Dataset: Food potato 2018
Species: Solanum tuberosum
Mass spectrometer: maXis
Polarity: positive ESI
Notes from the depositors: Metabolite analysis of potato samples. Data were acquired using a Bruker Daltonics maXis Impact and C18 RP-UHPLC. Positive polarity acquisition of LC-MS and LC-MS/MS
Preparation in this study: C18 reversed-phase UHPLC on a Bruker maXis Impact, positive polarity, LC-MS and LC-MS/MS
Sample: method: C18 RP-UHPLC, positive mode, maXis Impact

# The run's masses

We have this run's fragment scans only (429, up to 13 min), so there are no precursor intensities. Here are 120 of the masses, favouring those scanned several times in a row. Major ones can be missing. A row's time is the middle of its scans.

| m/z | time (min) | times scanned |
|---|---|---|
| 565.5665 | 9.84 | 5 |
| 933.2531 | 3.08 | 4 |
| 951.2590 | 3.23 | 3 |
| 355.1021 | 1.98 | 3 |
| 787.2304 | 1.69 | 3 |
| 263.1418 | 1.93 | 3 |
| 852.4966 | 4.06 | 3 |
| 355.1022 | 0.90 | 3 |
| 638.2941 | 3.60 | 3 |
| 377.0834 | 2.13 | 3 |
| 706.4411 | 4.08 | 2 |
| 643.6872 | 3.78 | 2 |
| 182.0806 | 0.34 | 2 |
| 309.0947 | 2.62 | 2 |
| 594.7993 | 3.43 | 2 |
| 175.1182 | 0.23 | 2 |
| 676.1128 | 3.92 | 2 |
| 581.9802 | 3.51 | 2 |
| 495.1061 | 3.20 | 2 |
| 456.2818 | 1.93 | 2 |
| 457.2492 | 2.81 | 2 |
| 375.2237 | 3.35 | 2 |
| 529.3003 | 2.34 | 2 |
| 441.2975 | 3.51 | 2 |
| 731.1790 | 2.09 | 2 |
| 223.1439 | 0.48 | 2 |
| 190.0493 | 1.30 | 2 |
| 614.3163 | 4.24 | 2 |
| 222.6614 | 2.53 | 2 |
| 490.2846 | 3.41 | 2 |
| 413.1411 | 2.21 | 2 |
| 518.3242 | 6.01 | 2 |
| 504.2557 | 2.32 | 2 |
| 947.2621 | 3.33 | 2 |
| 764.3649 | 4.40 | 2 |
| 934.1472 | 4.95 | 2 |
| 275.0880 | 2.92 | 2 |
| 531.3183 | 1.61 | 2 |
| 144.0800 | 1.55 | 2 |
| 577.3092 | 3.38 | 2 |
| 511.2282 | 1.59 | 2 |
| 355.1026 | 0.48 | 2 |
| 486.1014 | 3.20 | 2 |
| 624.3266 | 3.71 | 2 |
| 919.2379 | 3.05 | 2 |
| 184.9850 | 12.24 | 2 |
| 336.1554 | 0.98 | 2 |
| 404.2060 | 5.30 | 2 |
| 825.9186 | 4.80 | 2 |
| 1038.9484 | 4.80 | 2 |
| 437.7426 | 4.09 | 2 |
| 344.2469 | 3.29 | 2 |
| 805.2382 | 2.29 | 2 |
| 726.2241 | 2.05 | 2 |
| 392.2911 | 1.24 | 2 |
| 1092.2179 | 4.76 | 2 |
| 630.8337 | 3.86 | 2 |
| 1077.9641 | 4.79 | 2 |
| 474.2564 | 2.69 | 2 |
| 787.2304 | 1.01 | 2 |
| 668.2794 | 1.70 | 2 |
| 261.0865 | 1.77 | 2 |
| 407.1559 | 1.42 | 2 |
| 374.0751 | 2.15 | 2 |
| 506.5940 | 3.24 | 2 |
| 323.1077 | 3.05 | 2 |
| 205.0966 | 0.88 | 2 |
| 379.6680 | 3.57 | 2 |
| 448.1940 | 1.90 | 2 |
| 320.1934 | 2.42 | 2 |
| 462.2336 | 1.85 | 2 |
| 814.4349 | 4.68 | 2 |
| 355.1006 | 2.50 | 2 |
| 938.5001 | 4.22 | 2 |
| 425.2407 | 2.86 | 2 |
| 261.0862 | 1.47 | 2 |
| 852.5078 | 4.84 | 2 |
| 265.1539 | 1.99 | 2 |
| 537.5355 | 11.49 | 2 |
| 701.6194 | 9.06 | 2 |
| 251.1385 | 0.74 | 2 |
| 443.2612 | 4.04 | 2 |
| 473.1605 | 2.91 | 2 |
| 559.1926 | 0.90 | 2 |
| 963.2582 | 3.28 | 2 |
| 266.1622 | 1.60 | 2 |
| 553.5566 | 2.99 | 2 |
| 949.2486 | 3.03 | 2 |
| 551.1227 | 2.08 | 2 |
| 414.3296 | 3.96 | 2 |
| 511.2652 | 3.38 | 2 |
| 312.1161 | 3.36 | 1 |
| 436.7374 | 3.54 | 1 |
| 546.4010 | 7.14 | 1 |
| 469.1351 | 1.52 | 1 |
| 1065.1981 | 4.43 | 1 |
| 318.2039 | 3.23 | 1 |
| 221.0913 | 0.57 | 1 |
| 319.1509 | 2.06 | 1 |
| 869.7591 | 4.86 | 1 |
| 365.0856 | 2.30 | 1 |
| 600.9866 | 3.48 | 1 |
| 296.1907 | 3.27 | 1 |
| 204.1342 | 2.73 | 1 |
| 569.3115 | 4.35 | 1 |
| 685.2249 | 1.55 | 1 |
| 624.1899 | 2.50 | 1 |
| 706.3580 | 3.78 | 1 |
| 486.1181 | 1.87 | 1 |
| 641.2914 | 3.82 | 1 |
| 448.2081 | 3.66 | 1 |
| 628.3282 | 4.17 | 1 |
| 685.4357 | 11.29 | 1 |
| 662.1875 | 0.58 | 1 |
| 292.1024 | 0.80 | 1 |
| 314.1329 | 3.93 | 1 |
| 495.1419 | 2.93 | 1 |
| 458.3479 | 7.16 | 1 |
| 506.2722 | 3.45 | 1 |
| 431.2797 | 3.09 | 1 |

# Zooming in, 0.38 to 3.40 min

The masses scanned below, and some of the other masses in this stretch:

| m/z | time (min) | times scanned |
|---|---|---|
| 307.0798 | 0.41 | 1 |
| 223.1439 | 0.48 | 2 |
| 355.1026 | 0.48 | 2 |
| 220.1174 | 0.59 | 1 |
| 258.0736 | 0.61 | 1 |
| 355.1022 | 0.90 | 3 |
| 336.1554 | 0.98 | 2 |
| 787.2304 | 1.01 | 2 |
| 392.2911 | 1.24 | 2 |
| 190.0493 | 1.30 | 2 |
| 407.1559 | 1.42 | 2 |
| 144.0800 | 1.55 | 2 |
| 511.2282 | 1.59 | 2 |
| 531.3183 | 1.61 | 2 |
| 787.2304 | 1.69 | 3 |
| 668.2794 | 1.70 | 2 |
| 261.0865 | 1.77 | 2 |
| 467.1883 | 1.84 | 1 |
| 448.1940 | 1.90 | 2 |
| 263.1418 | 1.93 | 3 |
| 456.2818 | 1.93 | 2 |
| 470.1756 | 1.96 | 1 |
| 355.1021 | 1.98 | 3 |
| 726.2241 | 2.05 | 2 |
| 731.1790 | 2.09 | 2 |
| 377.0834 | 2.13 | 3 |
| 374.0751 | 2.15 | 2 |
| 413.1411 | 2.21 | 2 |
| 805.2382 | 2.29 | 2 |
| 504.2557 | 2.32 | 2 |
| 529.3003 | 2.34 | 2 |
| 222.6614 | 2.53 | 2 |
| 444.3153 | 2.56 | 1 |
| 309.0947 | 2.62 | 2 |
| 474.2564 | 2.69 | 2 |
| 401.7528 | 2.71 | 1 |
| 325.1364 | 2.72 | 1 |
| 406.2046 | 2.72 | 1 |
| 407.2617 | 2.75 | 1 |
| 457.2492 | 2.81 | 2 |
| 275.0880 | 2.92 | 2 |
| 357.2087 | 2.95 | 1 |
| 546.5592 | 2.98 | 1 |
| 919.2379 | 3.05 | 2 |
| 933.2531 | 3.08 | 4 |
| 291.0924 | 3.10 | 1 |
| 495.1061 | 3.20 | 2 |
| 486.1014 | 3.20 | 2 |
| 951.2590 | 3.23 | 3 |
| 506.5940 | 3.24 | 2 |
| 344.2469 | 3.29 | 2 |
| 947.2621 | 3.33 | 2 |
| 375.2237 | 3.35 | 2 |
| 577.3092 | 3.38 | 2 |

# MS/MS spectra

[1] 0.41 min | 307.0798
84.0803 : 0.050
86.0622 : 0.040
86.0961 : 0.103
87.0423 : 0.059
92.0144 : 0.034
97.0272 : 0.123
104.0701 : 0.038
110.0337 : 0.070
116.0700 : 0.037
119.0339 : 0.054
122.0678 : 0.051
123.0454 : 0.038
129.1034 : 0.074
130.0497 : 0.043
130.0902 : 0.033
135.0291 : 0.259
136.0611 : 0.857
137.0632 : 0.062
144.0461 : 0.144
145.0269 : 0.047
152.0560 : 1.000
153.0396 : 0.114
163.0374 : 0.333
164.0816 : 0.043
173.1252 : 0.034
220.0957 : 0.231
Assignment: Fragments with one fitting formula: 110.0337 C4H4N3O+, 86.0961 C5H12N+, 84.0803 C5H10N+.

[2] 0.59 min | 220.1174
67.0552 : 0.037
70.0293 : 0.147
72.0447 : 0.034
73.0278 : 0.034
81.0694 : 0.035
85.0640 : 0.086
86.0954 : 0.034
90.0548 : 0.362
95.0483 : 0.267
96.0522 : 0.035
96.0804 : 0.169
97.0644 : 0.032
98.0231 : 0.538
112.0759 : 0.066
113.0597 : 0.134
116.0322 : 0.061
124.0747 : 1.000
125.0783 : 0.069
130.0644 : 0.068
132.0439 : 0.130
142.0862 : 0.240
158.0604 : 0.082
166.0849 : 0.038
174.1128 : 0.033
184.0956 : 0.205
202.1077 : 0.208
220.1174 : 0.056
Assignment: C9H17NO5, [M+H]+: pantothenic acid or an isomer (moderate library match). CC(C)(CO)C(O)C(=O)NCCC(=O)O. Class: Organic oxygen compounds / Organooxygen compounds.
Assigned peaks: 70.0293: C3H4NO+ | 72.0447: C3H6NO+ | 73.0278: C3H5O2+ | 81.0694: C6H9+ | 85.0640: C5H9O+ | 86.0954: C5H12N+ | 90.0548: C3H8NO2+ | 95.0483: C6H7O+ | 96.0804: C6H10N+ | 98.0231: C4H4NO2+ | 112.0759: C6H10NO+ | 113.0597: C6H9O2+ | 124.0747: C7H10NO+ | 142.0862: C7H12NO2+ (C2H6O3 lost) | 184.0956: C9H14NO3+ (2 H2O lost) | 220.1174: C9H18NO5+ (precursor)

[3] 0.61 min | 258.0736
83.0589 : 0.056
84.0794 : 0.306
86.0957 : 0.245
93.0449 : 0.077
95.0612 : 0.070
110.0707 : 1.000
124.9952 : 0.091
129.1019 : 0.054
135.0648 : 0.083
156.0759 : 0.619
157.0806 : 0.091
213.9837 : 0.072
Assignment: Comes out with scan 2, and the two masses fit one molecule, C9H17NO5, as [M+H]+ there and [M+K]+ here. Tentatively pantothenic acid, CC(C)(CO)C(O)C(=O)NCCC(=O)O (C9H17NO5, [M+K]+). This ion alone may not settle the call. (p = 0.59).
Assigned peaks: 84.0794: C5H10N+ | 86.0957: C5H12N+ | 135.0648: C5H11O4+

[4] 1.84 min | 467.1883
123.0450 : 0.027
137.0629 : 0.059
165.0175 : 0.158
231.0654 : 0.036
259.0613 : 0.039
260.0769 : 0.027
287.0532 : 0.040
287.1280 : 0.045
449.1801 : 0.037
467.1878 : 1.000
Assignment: Ion formula C21H32NaO10+; adduct and structure open. This ion alone may not settle the call.

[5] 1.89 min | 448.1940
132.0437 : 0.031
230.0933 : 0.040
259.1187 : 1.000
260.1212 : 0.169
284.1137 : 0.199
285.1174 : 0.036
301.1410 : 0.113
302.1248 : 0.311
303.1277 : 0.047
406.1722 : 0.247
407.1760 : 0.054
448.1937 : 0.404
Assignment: Tentatively NC1=NC2NCC(CNc3ccc(C(=O)NC(CCC(=O)O)C(=O)O)cc3)NC2C(=O)N1 (C19H25N7O6, [M+H]+). (p = 0.59). Likely class: Carboxylic acids and derivatives.
Assigned peaks: 406.1722: C18H24N5O6+ (CH2N2 lost) | 448.1937: C19H26N7O6+ (precursor)
Ranked candidates for C19H25N7O6 [M+H]+: NC1=NC2NCC(CNc3ccc(C(=O)NC(CCC(=O)O)C(=O)O)cc3)NC2C(=O)N1, p=0.59 | other, p=0.41

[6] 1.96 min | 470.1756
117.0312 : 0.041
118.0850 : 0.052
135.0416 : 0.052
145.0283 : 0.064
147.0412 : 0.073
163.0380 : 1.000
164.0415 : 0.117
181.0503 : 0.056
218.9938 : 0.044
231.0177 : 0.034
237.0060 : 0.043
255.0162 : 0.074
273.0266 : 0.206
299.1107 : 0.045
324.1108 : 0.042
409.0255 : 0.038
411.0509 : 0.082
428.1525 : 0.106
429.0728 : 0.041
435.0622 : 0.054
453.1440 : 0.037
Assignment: Appears at about the same time as scan 5, and the two masses fit one molecule, C19H25N7O6, as [M+H]+ there and [M+Na]+ here. Tentatively NC1=NC2NCC(CNc3ccc(C(=O)NC(CCC(=O)O)C(=O)O)cc3)NC2C(=O)N1 (C19H25N7O6, [M+Na]+). (p = 0.53). Likely class: Carboxylic acids and derivatives. This ion alone may not settle the call.
Assigned peaks: 118.0850: C5H12NO2+ | 145.0283: C9H5O2+ | 163.0380: C9H7O3+ | 428.1525: C18H23N5NaO6+ (CH2N2 lost)

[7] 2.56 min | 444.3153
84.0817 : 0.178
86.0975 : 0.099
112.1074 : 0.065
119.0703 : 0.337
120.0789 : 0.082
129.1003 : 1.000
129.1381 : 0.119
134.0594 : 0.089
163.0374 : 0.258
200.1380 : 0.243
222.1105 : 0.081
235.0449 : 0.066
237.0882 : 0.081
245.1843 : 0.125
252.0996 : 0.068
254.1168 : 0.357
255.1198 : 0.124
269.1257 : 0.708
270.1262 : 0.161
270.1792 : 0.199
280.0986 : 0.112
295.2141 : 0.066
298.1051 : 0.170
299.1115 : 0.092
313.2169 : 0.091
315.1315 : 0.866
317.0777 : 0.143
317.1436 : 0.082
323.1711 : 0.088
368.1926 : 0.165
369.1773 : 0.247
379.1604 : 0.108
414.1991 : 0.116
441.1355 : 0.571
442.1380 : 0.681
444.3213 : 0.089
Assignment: Ion formula C21H42N5O5+; adduct and structure open. A better scan would help confirm this.

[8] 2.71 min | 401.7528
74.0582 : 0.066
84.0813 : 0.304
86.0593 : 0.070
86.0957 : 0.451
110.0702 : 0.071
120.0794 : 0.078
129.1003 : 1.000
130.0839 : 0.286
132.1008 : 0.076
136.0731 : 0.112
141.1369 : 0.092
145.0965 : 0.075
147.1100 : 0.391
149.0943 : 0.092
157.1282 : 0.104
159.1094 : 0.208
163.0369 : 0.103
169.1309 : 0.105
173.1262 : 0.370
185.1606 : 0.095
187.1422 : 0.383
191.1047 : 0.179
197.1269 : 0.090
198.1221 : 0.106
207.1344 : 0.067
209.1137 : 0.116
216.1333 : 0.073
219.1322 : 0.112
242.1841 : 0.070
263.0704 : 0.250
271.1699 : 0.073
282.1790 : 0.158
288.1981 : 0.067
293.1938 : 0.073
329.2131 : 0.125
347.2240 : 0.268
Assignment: Fragments with one fitting formula: 141.1369 C8H17N2+, 86.0957 C5H12N+, 86.0593 C4H8NO+, 84.0813 C5H10N+.

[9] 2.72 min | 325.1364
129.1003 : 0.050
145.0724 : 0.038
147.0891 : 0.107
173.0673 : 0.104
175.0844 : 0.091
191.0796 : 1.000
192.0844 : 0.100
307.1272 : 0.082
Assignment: [M+H]+ of C15H20N2O6, probably Quinoxalinedione + 2Methyl +, Cc1cc2[nH]c(=O)c(=O)n(CC(O)C(O)C(O)CO)c2cc1C. (p = 0.78). Likely class: Diazanaphthalenes.
Assigned peaks: 175.0844: C10H11N2O+ | 191.0796: C10H11N2O2+ from *n1c(=O)c(=O)[nH]c2cc(C)c(C)cc21 | 307.1272: C15H19N2O5+ (H2O lost)
Ranked candidates for C15H20N2O6 [M+H]+: Quinoxalinedione + 2Methyl +, Cc1cc2[nH]c(=O)c(=O)n(CC(O)C(O)C(O)CO)c2cc1C, p=0.78 | Cc1cc2[nH]c(=O)c(=O)[nH]c2c(CC(O)C(O)C(O)CO)c1C, p=0.05 | other, p=0.17

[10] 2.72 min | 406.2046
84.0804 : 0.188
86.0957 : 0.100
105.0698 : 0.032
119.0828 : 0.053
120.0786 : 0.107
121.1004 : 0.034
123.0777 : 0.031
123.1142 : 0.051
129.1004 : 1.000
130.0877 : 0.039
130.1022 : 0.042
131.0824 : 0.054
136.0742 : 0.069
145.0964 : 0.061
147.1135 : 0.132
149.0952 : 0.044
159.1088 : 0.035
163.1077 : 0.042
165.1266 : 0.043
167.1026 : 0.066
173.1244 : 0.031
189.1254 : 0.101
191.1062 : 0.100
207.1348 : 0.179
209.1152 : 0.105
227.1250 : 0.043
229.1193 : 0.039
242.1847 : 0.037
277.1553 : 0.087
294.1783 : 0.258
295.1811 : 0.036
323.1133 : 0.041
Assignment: Best ion formula, uncertain: C18H32NO9+. A better scan would help confirm this.

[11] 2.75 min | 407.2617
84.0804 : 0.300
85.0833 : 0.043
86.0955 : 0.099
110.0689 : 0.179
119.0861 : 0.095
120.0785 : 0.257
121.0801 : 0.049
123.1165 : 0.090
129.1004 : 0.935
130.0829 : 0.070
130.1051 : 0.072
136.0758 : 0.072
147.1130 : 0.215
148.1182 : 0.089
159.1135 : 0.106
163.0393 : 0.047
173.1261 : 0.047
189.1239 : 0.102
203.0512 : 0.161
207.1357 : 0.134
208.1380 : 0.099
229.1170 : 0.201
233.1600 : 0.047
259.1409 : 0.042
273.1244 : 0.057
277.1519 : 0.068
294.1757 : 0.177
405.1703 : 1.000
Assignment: Best ion formula, uncertain: C21H35N4O4+. A better scan would help confirm this. (p = 0.87).
Assigned peaks: 84.0804: C5H10N+ | 86.0955: C5H12N+ | 123.1165: C9H15+ | 136.0758: C8H10NO+ | 147.1130: C6H15N2O2+ | 173.1261: C8H17N2O2+ | 189.1239: C11H15N3+• | 207.1357: C13H19O2+ | 229.1170: C10H17N2O4+ | 233.1600: C9H21N4O3+ | 259.1409: C15H19N2O2+ | 277.1519: C15H21N2O3+

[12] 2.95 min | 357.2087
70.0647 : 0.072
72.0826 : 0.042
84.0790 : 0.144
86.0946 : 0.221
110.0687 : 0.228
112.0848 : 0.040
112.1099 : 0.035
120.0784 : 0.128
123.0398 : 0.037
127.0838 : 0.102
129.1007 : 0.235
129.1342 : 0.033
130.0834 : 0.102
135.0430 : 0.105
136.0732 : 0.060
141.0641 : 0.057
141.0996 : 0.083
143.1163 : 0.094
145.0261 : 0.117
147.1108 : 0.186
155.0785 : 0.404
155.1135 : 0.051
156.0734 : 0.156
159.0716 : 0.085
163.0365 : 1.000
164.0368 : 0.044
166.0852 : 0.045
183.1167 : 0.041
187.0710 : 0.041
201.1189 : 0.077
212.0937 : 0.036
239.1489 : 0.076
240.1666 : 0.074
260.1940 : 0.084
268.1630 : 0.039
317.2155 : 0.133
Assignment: Fragments with one fitting formula: 147.1108 C6H15N2O2+, 70.0647 C4H8N+.

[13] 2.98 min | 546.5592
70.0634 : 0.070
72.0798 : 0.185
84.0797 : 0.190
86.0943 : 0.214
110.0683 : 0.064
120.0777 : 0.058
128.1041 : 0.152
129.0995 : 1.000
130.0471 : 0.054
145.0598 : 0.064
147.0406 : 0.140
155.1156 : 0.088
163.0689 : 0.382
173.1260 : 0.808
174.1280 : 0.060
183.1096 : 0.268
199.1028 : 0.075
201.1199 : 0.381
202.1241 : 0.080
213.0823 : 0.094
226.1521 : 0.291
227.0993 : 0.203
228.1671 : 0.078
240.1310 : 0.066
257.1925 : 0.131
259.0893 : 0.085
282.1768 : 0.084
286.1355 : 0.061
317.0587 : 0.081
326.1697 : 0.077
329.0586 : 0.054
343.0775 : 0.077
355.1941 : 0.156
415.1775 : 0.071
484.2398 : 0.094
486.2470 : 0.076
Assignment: Fragments with one fitting formula: 84.0797 C5H10N+, 72.0798 C4H10N+.

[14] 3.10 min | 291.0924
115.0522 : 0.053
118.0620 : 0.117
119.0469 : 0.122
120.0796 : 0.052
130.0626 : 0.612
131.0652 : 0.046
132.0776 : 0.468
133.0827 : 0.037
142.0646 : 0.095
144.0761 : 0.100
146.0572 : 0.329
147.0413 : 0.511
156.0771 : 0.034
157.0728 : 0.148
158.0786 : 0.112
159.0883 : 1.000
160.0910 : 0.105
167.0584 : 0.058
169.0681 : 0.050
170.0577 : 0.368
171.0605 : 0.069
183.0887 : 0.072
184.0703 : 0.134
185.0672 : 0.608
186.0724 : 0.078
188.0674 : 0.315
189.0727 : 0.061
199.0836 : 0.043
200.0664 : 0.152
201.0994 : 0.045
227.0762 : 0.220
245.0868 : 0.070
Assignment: Neutral losses: CH2O2 + H2O to 227.0762. Fragments with one fitting formula: 142.0646 C10H8N+. Tentative formulas, best first: C9H15N4O7+ 0.35.

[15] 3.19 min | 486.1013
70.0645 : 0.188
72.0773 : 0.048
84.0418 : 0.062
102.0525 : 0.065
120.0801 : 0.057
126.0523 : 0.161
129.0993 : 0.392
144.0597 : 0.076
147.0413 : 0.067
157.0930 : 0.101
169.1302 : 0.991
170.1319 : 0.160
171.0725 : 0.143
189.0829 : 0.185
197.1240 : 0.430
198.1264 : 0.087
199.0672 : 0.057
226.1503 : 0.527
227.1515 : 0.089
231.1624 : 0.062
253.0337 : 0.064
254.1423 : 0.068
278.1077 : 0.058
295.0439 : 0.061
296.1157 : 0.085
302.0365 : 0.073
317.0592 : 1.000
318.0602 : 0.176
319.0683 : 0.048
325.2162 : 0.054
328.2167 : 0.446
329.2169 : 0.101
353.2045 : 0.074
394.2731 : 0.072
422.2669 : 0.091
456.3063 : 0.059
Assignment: Fragments with one fitting formula: 70.0645 C4H8N+.

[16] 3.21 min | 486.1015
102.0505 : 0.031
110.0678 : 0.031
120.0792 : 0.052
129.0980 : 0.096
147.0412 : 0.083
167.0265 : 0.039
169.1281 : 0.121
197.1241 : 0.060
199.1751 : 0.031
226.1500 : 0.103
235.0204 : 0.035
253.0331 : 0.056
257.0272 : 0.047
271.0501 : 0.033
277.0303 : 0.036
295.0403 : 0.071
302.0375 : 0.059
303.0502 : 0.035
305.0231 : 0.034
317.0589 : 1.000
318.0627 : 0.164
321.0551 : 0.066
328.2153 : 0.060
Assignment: No annotation.

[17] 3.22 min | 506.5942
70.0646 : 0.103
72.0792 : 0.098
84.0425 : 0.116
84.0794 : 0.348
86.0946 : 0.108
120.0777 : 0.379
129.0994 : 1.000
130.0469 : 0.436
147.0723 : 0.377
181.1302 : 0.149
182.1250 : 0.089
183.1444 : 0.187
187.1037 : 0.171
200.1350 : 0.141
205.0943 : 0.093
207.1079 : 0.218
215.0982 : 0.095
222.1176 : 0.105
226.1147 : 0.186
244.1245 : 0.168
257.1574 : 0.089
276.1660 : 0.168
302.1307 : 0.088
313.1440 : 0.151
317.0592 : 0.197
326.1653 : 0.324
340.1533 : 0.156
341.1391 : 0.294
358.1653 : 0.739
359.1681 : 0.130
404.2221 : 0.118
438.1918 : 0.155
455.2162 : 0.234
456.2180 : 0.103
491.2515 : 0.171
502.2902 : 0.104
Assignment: Fragments with one fitting formula: 84.0794 C5H10N+, 72.0792 C4H10N+, 70.0646 C4H8N+.

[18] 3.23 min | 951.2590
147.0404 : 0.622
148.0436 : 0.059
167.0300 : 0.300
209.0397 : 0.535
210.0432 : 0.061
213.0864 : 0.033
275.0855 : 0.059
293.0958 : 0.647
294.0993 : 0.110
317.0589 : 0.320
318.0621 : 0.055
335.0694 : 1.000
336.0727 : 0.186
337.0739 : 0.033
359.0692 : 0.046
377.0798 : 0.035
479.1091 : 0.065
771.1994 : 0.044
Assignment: Best ion formula, uncertain: C43H49O24+. The selected precursor is its M+2 isotope peak. (p = 0.67)

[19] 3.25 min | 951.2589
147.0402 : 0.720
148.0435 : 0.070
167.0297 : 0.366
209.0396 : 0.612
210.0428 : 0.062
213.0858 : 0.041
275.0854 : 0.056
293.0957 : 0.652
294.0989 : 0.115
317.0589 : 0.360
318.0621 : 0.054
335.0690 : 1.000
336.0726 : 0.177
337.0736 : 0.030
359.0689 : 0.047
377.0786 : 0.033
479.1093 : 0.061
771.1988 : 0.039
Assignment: Best ion formula, uncertain: C43H49O24+. The selected precursor is its M+2 isotope peak. (p = 0.53)

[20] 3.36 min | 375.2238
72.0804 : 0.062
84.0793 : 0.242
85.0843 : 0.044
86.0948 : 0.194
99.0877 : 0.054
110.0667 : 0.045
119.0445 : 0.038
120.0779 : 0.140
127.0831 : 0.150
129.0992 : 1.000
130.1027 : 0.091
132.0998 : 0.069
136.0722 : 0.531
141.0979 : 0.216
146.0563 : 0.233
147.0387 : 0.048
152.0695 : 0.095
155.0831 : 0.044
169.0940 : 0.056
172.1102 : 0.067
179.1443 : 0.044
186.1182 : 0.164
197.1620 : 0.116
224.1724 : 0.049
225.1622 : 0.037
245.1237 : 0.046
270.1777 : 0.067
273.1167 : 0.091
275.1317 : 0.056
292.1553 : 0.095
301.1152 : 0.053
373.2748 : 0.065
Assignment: Fragments with one fitting formula: 86.0948 C5H12N+, 84.0793 C5H10N+, 72.0804 C4H10N+.

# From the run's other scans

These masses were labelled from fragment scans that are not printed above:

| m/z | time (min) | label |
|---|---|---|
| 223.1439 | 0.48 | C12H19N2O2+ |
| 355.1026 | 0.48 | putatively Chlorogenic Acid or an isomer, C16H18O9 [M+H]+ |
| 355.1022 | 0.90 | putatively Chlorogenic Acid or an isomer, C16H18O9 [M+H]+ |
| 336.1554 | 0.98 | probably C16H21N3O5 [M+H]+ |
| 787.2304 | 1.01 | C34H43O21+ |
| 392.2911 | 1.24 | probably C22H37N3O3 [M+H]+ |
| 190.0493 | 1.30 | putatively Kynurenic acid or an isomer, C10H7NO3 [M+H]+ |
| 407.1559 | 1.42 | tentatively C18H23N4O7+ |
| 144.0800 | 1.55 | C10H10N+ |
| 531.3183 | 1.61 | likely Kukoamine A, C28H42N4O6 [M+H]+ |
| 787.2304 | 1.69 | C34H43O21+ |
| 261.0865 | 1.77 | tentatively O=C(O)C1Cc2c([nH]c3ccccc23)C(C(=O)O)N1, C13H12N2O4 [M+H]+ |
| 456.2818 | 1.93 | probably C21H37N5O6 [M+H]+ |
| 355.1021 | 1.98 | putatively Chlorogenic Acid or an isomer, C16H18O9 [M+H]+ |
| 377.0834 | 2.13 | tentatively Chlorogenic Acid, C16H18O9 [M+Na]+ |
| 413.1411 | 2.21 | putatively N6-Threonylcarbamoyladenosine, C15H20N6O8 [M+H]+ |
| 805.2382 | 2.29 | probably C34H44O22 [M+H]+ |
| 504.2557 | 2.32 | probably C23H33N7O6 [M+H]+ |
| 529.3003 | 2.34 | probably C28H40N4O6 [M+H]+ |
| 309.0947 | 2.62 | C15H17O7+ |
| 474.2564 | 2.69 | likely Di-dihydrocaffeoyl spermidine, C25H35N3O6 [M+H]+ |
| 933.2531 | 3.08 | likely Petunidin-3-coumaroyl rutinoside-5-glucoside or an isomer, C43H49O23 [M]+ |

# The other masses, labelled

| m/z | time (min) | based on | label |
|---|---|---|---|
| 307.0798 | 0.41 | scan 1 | not assigned |
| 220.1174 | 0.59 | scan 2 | tentatively pantothenic acid or an isomer, C9H17NO5 [M+H]+ |
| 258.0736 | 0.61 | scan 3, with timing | probably [M+K]+ of the molecule that gives 220.1174 (tentatively pantothenic acid or an isomer) |
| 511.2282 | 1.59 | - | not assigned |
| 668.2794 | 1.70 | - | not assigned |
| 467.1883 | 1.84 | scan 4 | probably C21H32NaO10+ |
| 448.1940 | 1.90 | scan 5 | tentatively NC1=NC2NCC(CNc3ccc(C(=O)NC(CCC(=O)O)C(=O)O)cc3)NC2C(=O)N1, C19H25N7O6 [M+H]+ |
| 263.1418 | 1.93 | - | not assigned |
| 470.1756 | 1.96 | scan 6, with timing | probably [M+Na]+ of the molecule that gives 448.1940 (C19H25N7O6) |
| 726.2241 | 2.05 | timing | probably [2M+NH4]+ of the molecule that gives 355.1021 (putatively Chlorogenic Acid or an isomer) |
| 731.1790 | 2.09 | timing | probably [2M+Na]+ of the molecule that gives 377.0834 (tentatively Chlorogenic Acid) |
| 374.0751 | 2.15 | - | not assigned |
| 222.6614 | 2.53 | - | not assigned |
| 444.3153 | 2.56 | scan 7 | probably C21H42N5O5+ |
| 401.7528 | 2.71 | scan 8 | not assigned |
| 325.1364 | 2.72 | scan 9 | likely Quinoxalinedione + 2Methyl +, C15H20N2O6 [M+H]+ |
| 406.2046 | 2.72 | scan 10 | tentatively C18H32NO9+ |
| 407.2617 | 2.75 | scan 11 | tentatively C21H35N4O4+ |
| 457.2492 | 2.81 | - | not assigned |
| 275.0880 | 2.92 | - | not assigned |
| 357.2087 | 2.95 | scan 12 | not assigned |
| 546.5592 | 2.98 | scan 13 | not assigned |
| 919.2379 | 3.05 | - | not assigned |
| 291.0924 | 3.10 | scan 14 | not assigned |
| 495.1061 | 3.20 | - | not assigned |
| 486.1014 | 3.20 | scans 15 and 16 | not assigned |
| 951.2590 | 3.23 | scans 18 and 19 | perhaps an isotope peak of C43H49O24+ |
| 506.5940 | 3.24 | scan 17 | not assigned |
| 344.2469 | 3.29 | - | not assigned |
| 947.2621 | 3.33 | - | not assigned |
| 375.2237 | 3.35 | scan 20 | not assigned |
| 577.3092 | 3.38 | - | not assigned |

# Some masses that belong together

- At 0.59 min, 2 masses probably come from one molecule, tentatively pantothenic acid or an isomer (C9H17NO5): 220.1174 [M+H]+ and 258.0736 [M+K]+.
- At 1.90 min, 2 masses probably come from one molecule, tentatively NC1=NC2NCC(CNc3ccc(C(=O)NC(CCC(=O)O)C(=O)O)cc3)NC2C(=O)N1 (C19H25N7O6): 448.1940 [M+H]+ and 470.1756 [M+Na]+.
- At 1.98 min, 2 masses probably come from one molecule, putatively Chlorogenic Acid or an isomer (C16H18O9): 355.1021 [M+H]+ and 726.2241 [2M+NH4]+.
- At 2.13 min, 2 masses probably come from one molecule, tentatively Chlorogenic Acid (C16H18O9): 377.0834 [M+Na]+ and 731.1790 [2M+Na]+.